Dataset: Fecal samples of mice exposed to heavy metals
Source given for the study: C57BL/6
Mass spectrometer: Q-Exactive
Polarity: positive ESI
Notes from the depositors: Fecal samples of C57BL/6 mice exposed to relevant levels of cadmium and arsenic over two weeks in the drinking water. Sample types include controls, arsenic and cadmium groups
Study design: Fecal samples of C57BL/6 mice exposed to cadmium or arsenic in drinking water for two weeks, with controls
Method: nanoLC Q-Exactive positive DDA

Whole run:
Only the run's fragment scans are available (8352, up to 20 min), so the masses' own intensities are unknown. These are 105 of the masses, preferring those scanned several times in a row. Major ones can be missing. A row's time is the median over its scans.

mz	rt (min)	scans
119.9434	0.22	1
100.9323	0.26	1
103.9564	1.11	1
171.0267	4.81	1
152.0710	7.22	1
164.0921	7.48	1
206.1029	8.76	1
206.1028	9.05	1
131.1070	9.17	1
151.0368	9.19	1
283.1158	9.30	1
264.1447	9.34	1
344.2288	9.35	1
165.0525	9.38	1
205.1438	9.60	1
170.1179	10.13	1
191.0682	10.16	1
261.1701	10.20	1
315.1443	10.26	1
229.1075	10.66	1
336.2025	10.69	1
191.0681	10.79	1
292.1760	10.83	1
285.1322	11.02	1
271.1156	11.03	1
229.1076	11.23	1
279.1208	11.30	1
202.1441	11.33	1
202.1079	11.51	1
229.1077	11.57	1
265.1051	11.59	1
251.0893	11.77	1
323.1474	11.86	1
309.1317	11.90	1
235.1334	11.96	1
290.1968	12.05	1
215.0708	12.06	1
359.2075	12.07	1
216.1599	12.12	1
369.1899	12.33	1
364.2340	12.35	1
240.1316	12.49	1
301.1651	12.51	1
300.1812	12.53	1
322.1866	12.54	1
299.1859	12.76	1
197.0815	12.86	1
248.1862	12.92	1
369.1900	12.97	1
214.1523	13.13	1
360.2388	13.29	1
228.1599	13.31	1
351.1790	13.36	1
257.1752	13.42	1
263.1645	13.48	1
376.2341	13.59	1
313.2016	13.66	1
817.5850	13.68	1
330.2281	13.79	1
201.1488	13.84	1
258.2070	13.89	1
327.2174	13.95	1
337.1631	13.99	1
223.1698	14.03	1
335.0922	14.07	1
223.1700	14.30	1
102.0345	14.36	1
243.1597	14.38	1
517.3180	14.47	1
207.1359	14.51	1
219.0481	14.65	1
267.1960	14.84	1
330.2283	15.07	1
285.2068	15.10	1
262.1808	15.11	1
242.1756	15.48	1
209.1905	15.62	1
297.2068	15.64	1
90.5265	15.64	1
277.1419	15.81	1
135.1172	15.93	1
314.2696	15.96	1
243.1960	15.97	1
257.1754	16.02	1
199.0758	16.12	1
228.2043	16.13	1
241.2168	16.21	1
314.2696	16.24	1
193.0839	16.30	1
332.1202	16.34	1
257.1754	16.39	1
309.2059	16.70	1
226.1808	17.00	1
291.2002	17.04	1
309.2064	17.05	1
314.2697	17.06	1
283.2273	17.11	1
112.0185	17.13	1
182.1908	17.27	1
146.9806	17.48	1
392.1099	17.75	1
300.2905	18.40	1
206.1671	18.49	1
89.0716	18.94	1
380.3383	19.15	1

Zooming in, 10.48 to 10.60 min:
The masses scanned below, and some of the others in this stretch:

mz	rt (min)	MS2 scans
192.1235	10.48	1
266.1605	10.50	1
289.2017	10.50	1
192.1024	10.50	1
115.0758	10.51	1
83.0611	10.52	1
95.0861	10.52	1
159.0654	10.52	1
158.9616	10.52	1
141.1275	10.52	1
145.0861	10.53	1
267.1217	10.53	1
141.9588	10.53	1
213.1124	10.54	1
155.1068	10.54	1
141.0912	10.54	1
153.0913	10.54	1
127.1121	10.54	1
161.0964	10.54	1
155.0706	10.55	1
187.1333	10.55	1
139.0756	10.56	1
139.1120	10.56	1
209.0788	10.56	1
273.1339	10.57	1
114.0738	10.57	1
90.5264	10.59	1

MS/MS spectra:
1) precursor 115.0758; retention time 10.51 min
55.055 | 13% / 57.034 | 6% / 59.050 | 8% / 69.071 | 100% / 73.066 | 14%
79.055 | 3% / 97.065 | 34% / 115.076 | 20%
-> Ion formula C6H11O2+; adduct and structure open. (p = 1.00).
Peak formulas, by exact mass:
- 55.055 C4H7+ (C2H4O2 lost)
- 57.034 C3H5O+ (C3H6O lost)
- 59.050 C3H7O+ (C3H4O lost)
- 69.071 C5H9+ (CH2O2 lost)
- 73.066 C4H9O+ (C2H2O lost)
- 97.065 C6H9O+ (H2O lost)
- 115.076 C6H11O2+ (precursor)

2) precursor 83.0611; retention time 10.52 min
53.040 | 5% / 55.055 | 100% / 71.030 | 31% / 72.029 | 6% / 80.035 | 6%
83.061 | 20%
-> Ion C4H7N2+, likely [M+H]+ of C4H6N2; structure open.

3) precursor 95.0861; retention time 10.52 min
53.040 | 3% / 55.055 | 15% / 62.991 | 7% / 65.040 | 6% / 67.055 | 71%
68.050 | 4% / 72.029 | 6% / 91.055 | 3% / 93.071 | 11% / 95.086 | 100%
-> Ion formula C7H11+; adduct and structure open. (p = 1.00).
Peak formulas, by exact mass:
- 53.040 C4H5+ (C3H6 lost)
- 55.055 C4H7+ (C3H4 lost)
- 65.040 C5H5+ (C2H6 lost)
- 67.055 C5H7+ (C2H4 lost)
- 95.086 C7H11+ (precursor)

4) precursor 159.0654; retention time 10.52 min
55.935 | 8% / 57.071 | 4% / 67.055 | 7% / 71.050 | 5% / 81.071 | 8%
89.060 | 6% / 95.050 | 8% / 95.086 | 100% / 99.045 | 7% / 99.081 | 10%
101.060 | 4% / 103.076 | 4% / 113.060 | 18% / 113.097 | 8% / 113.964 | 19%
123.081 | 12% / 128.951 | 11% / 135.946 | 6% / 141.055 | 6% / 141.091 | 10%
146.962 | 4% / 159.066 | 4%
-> Ion C7H11O4+, likely [M+H]+ of C7H10O4; structure open.

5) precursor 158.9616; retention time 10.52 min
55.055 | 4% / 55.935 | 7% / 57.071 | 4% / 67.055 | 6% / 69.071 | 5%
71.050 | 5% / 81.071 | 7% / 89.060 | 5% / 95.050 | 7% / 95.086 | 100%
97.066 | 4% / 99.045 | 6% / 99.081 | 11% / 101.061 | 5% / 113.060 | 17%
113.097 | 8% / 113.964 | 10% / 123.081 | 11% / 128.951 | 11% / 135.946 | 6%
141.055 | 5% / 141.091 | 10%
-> Mass differences fit CH2O to 128.951.

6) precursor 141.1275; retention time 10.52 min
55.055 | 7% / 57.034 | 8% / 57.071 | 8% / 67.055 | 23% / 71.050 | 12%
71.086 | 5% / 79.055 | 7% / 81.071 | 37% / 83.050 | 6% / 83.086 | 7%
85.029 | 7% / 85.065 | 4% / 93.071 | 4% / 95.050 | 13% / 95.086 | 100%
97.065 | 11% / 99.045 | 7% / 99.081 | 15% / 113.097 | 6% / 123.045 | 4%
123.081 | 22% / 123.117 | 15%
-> Ion C9H17O+, likely [M+H]+ of C9H16O; structure open. (p = 0.97).
Peak formulas, by exact mass:
- 55.055 C4H7+ (C5H10O lost)
- 57.034 C3H5O+ (C6H12 lost)
- 57.071 C4H9+ (C5H8O lost)
- 67.055 C5H7+ (C4H10O lost)
- 71.050 C4H7O+ (C5H10 lost)
- 71.086 C5H11+ (C4H6O lost)
- 79.055 C6H7+
- 81.071 C6H9+ (C3H8O lost)
- 83.050 C5H7O+ (C4H10 lost)
- 83.086 C6H11+ (C3H6O lost)
- 85.065 C5H9O+ (C4H8 lost)
- 95.086 C7H11+ (C2H6O lost)
- 97.065 C6H9O+ (C3H8 lost)
- 99.081 C6H11O+ (C3H6 lost)
- 113.097 C7H13O+ (C2H4 lost)
- 123.117 C9H15+ (H2O lost)

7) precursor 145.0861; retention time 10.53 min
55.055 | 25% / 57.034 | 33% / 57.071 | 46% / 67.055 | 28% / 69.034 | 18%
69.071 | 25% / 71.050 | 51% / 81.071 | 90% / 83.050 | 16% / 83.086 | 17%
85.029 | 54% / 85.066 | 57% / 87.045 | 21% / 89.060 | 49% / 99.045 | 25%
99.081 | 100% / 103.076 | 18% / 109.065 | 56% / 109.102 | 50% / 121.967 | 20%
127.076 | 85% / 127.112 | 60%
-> Ion C7H13O3+, likely [M+H]+ of C7H12O3; structure open. (p = 0.98).
Peak formulas, by exact mass:
- 55.055 C4H7+ (C3H6O3 lost)
- 57.034 C3H5O+ (C4H8O2 lost)
- 57.071 C4H9+ (C3H4O3 lost)
- 67.055 C5H7+ (C2H6O3 lost)
- 69.034 C4H5O+ (C3H8O2 lost)
- 69.071 C5H9+ (C2H4O3 lost)
- 71.050 C4H7O+ (C3H6O2 lost)
- 81.071 C6H9+ (CH2O2 + H2O lost)
- 83.050 C5H7O+ (C2H6O2 lost)
- 83.086 C6H11+ (CH2O3 lost)
- 85.029 C4H5O2+ (C3H8O lost)
- 85.066 C5H9O+ (C2H4O2 lost)
- 87.045 C4H7O2+ (C3H6O lost)
- 89.060 C4H9O2+ (C3H4O lost)
- 99.045 C5H7O2+ (C2H6O lost)
- 99.081 C6H11O+ (CH2O2 lost)
- 103.076 C5H11O2+ (C2H2O lost)
- 109.065 C7H9O+ (2 H2O lost)
- 127.076 C7H11O2+ (H2O lost)

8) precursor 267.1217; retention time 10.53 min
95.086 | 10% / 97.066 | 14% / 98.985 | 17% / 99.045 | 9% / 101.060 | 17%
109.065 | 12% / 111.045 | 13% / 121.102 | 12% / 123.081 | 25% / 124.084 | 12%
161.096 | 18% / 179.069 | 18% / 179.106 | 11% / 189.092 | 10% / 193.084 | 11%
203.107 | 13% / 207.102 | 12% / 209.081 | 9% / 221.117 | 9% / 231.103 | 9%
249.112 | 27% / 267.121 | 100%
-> Ion formula C12H20NaO5+; adduct and structure open. This ion alone may not settle the call. (p = 0.94).
Peak formulas, by exact mass:
- 95.086 C7H11+
- 97.066 C6H9O+
- 99.045 C5H7O2+
- 101.060 C5H9O2+
- 109.065 C7H9O+
- 111.045 C6H7O2+
- 121.102 C9H13+
- 179.069 C8H12NaO3+ (C4H8O2 lost)
- 179.106 C9H16NaO2+ (C3H4O3 lost)
- 189.092 C12H13O2+
- 193.084 C9H14NaO3+ (C3H6O2 lost)
- 209.081 C9H14NaO4+ (C3H6O lost)
- 221.117 C11H18NaO3+ (CH2O2 lost)
- 249.112 C12H18NaO4+ (H2O lost)
- 267.121 C12H20NaO5+ (precursor)

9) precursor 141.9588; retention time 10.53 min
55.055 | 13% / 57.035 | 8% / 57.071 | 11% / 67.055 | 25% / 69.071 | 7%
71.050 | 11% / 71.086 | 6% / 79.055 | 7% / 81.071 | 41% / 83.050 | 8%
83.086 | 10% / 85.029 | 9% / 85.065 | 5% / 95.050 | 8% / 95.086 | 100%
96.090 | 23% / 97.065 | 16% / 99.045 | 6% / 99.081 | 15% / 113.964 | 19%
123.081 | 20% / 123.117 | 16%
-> Likely iron adduct ion: FeC3H4NO2+. This scan alone may not settle the call. (p = 0.88)

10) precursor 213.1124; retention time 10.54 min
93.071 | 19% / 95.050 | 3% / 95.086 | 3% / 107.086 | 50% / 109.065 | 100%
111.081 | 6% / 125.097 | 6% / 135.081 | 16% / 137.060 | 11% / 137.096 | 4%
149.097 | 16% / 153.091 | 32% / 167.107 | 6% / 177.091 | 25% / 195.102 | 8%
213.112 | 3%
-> Ion formula C11H17O4+; adduct and structure open. (p = 1.00).
Peak formulas, by exact mass:
- 93.071 C7H9+
- 107.086 C8H11+
- 109.065 C7H9O+
- 111.081 C7H11O+
- 125.097 C8H13O+ (C3H4O3 lost)
- 135.081 C9H11O+ (C2H6O3 lost)
- 137.060 C8H9O2+ (C3H8O2 lost)
- 149.097 C10H13O+ (CH2O2 + H2O lost)
- 153.091 C9H13O2+ (C2H4O2 lost)
- 167.107 C10H15O2+ (CH2O2 lost)
- 177.091 C11H13O2+ (2 H2O lost)
- 195.102 C11H15O3+ (H2O lost)
- 213.112 C11H17O4+ (precursor)

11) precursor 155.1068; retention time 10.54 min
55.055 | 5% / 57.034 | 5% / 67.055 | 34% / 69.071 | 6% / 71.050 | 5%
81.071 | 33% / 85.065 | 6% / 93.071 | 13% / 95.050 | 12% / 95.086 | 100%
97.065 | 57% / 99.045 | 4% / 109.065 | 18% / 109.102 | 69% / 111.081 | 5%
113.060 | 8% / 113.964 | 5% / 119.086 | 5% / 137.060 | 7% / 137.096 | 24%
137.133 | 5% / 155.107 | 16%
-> Ion formula C9H15O2+; adduct and structure open. (p = 1.00).
Peak formulas, by exact mass:
- 55.055 C4H7+
- 57.034 C3H5O+ (C6H10O lost)
- 67.055 C5H7+ (C4H8O2 lost)
- 69.071 C5H9+ (C4H6O2 lost)
- 71.050 C4H7O+ (C5H8O lost)
- 81.071 C6H9+ (C3H6O2 lost)
- 85.065 C5H9O+ (C4H6O lost)
- 93.071 C7H9+ (C2H6O2 lost)
- 95.050 C6H7O+ (C3H8O lost)
- 95.086 C7H11+ (C2H4O2 lost)
- 97.065 C6H9O+ (C3H6O lost)
- 99.045 C5H7O2+ (C4H8 lost)
- 109.065 C7H9O+ (C2H6O lost)
- 109.102 C8H13+ (CH2O2 lost)
- 111.081 C7H11O+ (C2H4O lost)
- 113.060 C6H9O2+ (C3H6 lost)
- 119.086 C9H11+ (2 H2O lost)
- 137.096 C9H13O+ (H2O lost)
- 155.107 C9H15O2+ (precursor)

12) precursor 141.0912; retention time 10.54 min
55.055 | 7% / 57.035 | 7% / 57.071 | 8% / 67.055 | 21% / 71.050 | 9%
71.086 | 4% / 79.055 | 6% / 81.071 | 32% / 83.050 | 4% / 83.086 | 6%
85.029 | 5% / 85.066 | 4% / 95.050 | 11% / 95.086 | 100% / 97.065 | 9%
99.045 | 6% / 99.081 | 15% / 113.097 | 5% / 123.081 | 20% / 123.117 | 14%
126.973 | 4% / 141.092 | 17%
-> Ion formula C8H13O2+; adduct and structure open. (p = 1.00).
Peak formulas, by exact mass:
- 55.055 C4H7+ (C4H6O2 lost)
- 57.035 C3H5O+ (C5H8O lost)
- 57.071 C4H9+ (C4H4O2 lost)
- 67.055 C5H7+ (C3H6O2 lost)
- 71.050 C4H7O+ (C4H6O lost)
- 71.086 C5H11+ (C3H2O2 lost)
- 79.055 C6H7+ (C2H6O2 lost)
- 81.071 C6H9+ (C2H4O2 lost)
- 83.050 C5H7O+ (C3H6O lost)
- 83.086 C6H11+ (C2H2O2 lost)
- 85.029 C4H5O2+ (C4H8 lost)
- 95.050 C6H7O+ (C2H6O lost)
- 95.086 C7H11+ (CH2O2 lost)
- 97.065 C6H9O+ (C2H4O lost)
- 99.045 C5H7O2+ (C3H6 lost)
- 99.081 C6H11O+ (C2H2O lost)
- 113.097 C7H13O+ (CO lost)
- 141.092 C8H13O2+ (precursor)

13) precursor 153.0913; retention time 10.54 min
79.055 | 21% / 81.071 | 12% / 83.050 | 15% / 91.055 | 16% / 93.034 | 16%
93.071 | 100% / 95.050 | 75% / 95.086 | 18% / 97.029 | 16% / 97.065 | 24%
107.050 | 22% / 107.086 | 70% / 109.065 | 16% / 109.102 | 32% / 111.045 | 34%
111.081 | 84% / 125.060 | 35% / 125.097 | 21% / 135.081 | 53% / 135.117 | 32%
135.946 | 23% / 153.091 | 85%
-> Ion formula C9H13O2+; adduct and structure open. (p = 1.00).
Peak formulas, by exact mass:
- 79.055 C6H7+ (C3H6O2 lost)
- 81.071 C6H9+ (C3H4O2 lost)
- 83.050 C5H7O+ (C4H6O lost)
- 91.055 C7H7+ (C2H6O2 lost)
- 93.034 C6H5O+ (C3H8O lost)
- 93.071 C7H9+ (C2H4O2 lost)
- 95.050 C6H7O+ (C3H6O lost)
- 95.086 C7H11+ (C2H2O2 lost)
- 97.029 C5H5O2+ (C4H8 lost)
- 97.065 C6H9O+ (C3H4O lost)
- 107.050 C7H7O+ (C2H6O lost)
- 107.086 C8H11+ (CH2O2 lost)
- 109.065 C7H9O+ (C2H4O lost)
- 109.102 C8H13+ (CO2 lost)
- 111.045 C6H7O2+ (C3H6 lost)
- 111.081 C7H11O+ (C2H2O lost)
- 125.060 C7H9O2+ (C2H4 lost)
- 125.097 C8H13O+ (CO lost)
- 135.081 C9H11O+ (H2O lost)
- 153.091 C9H13O2+ (precursor)

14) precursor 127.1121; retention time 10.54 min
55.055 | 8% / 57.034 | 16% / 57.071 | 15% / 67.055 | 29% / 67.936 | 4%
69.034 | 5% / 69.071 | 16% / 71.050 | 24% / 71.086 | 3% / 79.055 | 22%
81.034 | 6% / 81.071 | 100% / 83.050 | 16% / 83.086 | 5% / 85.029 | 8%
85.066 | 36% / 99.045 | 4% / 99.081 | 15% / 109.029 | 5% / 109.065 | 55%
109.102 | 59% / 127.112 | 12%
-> Ion C8H15O+, likely [M+H]+ of C8H14O; structure open. (p = 0.95).
Peak formulas, by exact mass:
- 55.055 C4H7+ (C4H8O lost)
- 57.034 C3H5O+ (C5H10 lost)
- 57.071 C4H9+ (C4H6O lost)
- 67.055 C5H7+ (C3H8O lost)
- 69.034 C4H5O+ (C4H10 lost)
- 69.071 C5H9+ (C3H6O lost)
- 71.050 C4H7O+ (C4H8 lost)
- 79.055 C6H7+
- 81.071 C6H9+ (C2H6O lost)
- 83.050 C5H7O+ (C3H8 lost)
- 83.086 C6H11+ (C2H4O lost)
- 85.066 C5H9O+ (C3H6 lost)
- 99.081 C6H11O+ (C2H4 lost)
- 109.102 C8H13+ (H2O lost)
- 127.112 C8H15O+ (precursor)

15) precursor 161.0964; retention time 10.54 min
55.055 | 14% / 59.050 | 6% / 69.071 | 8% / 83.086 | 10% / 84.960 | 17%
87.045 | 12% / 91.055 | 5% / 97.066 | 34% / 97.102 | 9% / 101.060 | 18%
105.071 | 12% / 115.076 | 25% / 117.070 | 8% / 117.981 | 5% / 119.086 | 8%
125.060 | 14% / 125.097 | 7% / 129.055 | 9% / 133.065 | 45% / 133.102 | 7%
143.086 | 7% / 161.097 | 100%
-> Ion formula C11H13O+; adduct and structure open. (p = 0.97).
Peak formulas, by exact mass:
- 55.055 C4H7+
- 59.050 C3H7O+
- 69.071 C5H9+ (C6H4O lost)
- 91.055 C7H7+ (C4H6O lost)
- 97.066 C6H9O+ (C5H4 lost)
- 105.071 C8H9+ (C3H4O lost)
- 117.070 C9H9+ (C2H4O lost)
- 119.086 C9H11+ (C2H2O lost)
- 133.065 C9H9O+ (C2H4 lost)
- 133.102 C10H13+ (CO lost)
- 143.086 C11H11+ (H2O lost)
- 161.097 C11H13O+ (precursor)

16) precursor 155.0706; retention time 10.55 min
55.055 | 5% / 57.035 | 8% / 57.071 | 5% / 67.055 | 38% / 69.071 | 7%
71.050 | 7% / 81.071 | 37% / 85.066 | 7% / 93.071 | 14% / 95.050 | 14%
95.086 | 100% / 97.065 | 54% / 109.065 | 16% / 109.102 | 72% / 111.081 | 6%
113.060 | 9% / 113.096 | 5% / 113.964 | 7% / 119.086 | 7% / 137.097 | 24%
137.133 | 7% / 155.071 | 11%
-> Ion C8H11O3+, likely [M+H]+ of C8H10O3; structure open. (p = 0.75).
Peak formulas, by exact mass:
- 55.055 C4H7+
- 57.035 C3H5O+ (C5H6O2 lost)
- 57.071 C4H9+ (C4H2O3 lost)
- 67.055 C5H7+ (C3H4O3 lost)
- 69.071 C5H9+ (C3H2O3 lost)
- 71.050 C4H7O+ (C4H4O2 lost)
- 81.071 C6H9+ (C2H2O3 lost)
- 85.066 C5H9O+ (C3H2O2 lost)
- 93.071 C7H9+ (CH2O3 lost)
- 95.050 C6H7O+ (C2H4O2 lost)
- 97.065 C6H9O+ (C2H2O2 lost)
- 109.065 C7H9O+ (CH2O2 lost)
- 111.081 C7H11O+ (CO2 lost)
- 113.060 C6H9O2+ (C2H2O lost)
- 155.071 C8H11O3+ (precursor)

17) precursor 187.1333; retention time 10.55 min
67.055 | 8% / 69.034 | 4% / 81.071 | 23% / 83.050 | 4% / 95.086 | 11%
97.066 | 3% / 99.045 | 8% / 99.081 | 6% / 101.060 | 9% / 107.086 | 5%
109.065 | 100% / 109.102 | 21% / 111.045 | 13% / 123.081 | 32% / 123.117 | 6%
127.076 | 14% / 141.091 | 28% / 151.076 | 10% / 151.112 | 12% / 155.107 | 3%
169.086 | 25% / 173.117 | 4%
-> Ion formula C10H19O3+; adduct and structure open. (p = 1.00).
Peak formulas, by exact mass:
- 67.055 C5H7+
- 69.034 C4H5O+
- 81.071 C6H9+
- 95.086 C7H11+ (C3H8O3 lost)
- 99.045 C5H7O2+ (C5H12O lost)
- 99.081 C6H11O+ (C4H8O2 lost)
- 101.060 C5H9O2+ (C5H10O lost)
- 107.086 C8H11+
- 109.065 C7H9O+
- 109.102 C8H13+ (C2H6O3 lost)
- 123.117 C9H15+ (CH2O2 + H2O lost)
- 127.076 C7H11O2+ (C3H8O lost)
- 141.091 C8H13O2+ (C2H6O lost)
- 151.112 C10H15O+ (2 H2O lost)

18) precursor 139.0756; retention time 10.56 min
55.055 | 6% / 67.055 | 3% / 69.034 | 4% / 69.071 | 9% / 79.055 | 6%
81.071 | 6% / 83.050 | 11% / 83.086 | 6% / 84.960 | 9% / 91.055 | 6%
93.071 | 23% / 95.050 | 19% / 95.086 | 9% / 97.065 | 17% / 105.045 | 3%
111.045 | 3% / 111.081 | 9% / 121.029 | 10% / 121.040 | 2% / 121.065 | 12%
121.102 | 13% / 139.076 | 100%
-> Ion formula C8H11O2+; adduct and structure open. (p = 1.00).
Peak formulas, by exact mass:
- 55.055 C4H7+ (C4H4O2 lost)
- 67.055 C5H7+ (C3H4O2 lost)
- 69.034 C4H5O+ (C4H6O lost)
- 69.071 C5H9+ (C3H2O2 lost)
- 79.055 C6H7+ (C2H4O2 lost)
- 81.071 C6H9+ (C2H2O2 lost)
- 83.050 C5H7O+ (C3H4O lost)
- 83.086 C6H11+ (C2O2 lost)
- 91.055 C7H7+ (CH4O2 lost)
- 93.071 C7H9+ (CH2O2 lost)
- 95.050 C6H7O+ (C2H4O lost)
- 95.086 C7H11+ (CO2 lost)
- 97.065 C6H9O+ (C2H2O lost)
- 111.045 C6H7O2+ (C2H4 lost)
- 111.081 C7H11O+ (CO lost)
- 121.065 C8H9O+ (H2O lost)
- 139.076 C8H11O2+ (precursor)

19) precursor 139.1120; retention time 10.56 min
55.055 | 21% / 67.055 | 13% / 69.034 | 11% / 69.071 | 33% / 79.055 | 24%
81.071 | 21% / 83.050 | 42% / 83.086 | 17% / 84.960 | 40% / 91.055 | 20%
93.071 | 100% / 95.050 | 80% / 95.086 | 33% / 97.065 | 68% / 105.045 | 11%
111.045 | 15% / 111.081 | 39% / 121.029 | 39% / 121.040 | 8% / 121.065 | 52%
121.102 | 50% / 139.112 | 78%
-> Ion formula C9H15O+; adduct and structure open. (p = 1.00).
Peak formulas, by exact mass:
- 55.055 C4H7+ (C5H8O lost)
- 67.055 C5H7+ (C4H8O lost)
- 69.034 C4H5O+ (C5H10 lost)
- 69.071 C5H9+ (C4H6O lost)
- 79.055 C6H7+ (C3H8O lost)
- 81.071 C6H9+ (C3H6O lost)
- 83.050 C5H7O+ (C4H8 lost)
- 83.086 C6H11+ (C3H4O lost)
- 91.055 C7H7+
- 93.071 C7H9+ (C2H6O lost)
- 95.050 C6H7O+ (C3H8 lost)
- 95.086 C7H11+ (C2H4O lost)
- 97.065 C6H9O+ (C3H6 lost)
- 111.081 C7H11O+ (C2H4 lost)
- 121.102 C9H13+ (H2O lost)
- 139.112 C9H15O+ (precursor)

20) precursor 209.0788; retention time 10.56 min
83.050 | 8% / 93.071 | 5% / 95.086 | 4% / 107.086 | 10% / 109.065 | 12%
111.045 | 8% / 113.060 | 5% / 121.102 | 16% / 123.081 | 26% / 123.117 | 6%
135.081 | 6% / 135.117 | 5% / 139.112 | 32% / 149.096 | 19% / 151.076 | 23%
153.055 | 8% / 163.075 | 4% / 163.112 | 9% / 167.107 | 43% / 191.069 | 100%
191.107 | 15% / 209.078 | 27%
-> Tentative composition C9H14NaO4+. (p = 0.60).
Peak formulas, by exact mass:
- 83.050 C5H7O+
- 93.071 C7H9+
- 95.086 C7H11+
- 107.086 C8H11+
- 109.065 C7H9O+
- 111.045 C6H7O2+ (C3H7NaO2 lost)
- 113.060 C6H9O2+ (C3H5NaO2 lost)
- 135.081 C9H11O+
- 151.076 C9H11O2+
- 153.055 C8H9O3+
- 191.069 C9H12NaO3+ (H2O lost)
- 209.078 C9H14NaO4+ (precursor)

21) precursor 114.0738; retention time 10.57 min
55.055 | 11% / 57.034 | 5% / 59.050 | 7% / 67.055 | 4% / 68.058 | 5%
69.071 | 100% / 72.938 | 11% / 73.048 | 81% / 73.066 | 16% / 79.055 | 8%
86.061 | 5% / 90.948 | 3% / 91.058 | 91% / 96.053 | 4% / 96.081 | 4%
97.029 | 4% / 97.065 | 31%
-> No confident match or formula.

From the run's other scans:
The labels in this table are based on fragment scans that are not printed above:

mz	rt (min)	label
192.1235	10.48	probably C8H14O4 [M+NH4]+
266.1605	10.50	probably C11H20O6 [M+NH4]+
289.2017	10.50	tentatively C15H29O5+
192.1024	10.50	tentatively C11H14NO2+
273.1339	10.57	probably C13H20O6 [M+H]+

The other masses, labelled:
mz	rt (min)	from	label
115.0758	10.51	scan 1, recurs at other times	C6H11O2+ (perhaps background, or a peak's tail)
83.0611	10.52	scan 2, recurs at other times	probably C4H6N2 [M+H]+ (perhaps background, or a peak's tail)
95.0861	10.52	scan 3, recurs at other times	C7H11+ (perhaps background, or a peak's tail)
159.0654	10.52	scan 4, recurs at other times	probably C7H10O4 [M+H]+ (perhaps background, or a peak's tail)
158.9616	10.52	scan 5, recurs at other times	unknown (perhaps background, or a peak's tail)
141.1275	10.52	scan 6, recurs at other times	probably C9H16O [M+H]+ (perhaps background, or a peak's tail)
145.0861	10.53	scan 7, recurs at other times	probably C7H12O3 [M+H]+ (perhaps background, or a peak's tail)
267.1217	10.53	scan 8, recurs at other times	probably C12H20NaO5+ (perhaps background, or a peak's tail)
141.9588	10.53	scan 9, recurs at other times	probably an iron adduct ion (perhaps background, or a peak's tail)
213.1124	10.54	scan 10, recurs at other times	C11H17O4+ (perhaps background, or a peak's tail)
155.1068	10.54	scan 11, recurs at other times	C9H15O2+ (perhaps background, or a peak's tail)
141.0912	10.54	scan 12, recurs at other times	C8H13O2+ (perhaps background, or a peak's tail)
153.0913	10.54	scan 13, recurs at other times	C9H13O2+ (perhaps background, or a peak's tail)
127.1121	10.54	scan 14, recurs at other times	probably C8H14O [M+H]+ (perhaps background, or a peak's tail)
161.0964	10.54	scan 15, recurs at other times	C11H13O+ (perhaps background, or a peak's tail)
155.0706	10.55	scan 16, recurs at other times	probably C8H10O3 [M+H]+ (perhaps background, or a peak's tail)
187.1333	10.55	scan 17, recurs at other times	C10H19O3+ (perhaps background, or a peak's tail)
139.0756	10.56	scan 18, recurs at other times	C8H11O2+ (perhaps background, or a peak's tail)
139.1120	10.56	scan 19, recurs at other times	C9H15O+ (perhaps background, or a peak's tail)
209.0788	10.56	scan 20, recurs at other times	tentatively C9H14NaO4+ (perhaps background, or a peak's tail)
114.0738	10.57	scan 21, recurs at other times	unknown (perhaps background, or a peak's tail)
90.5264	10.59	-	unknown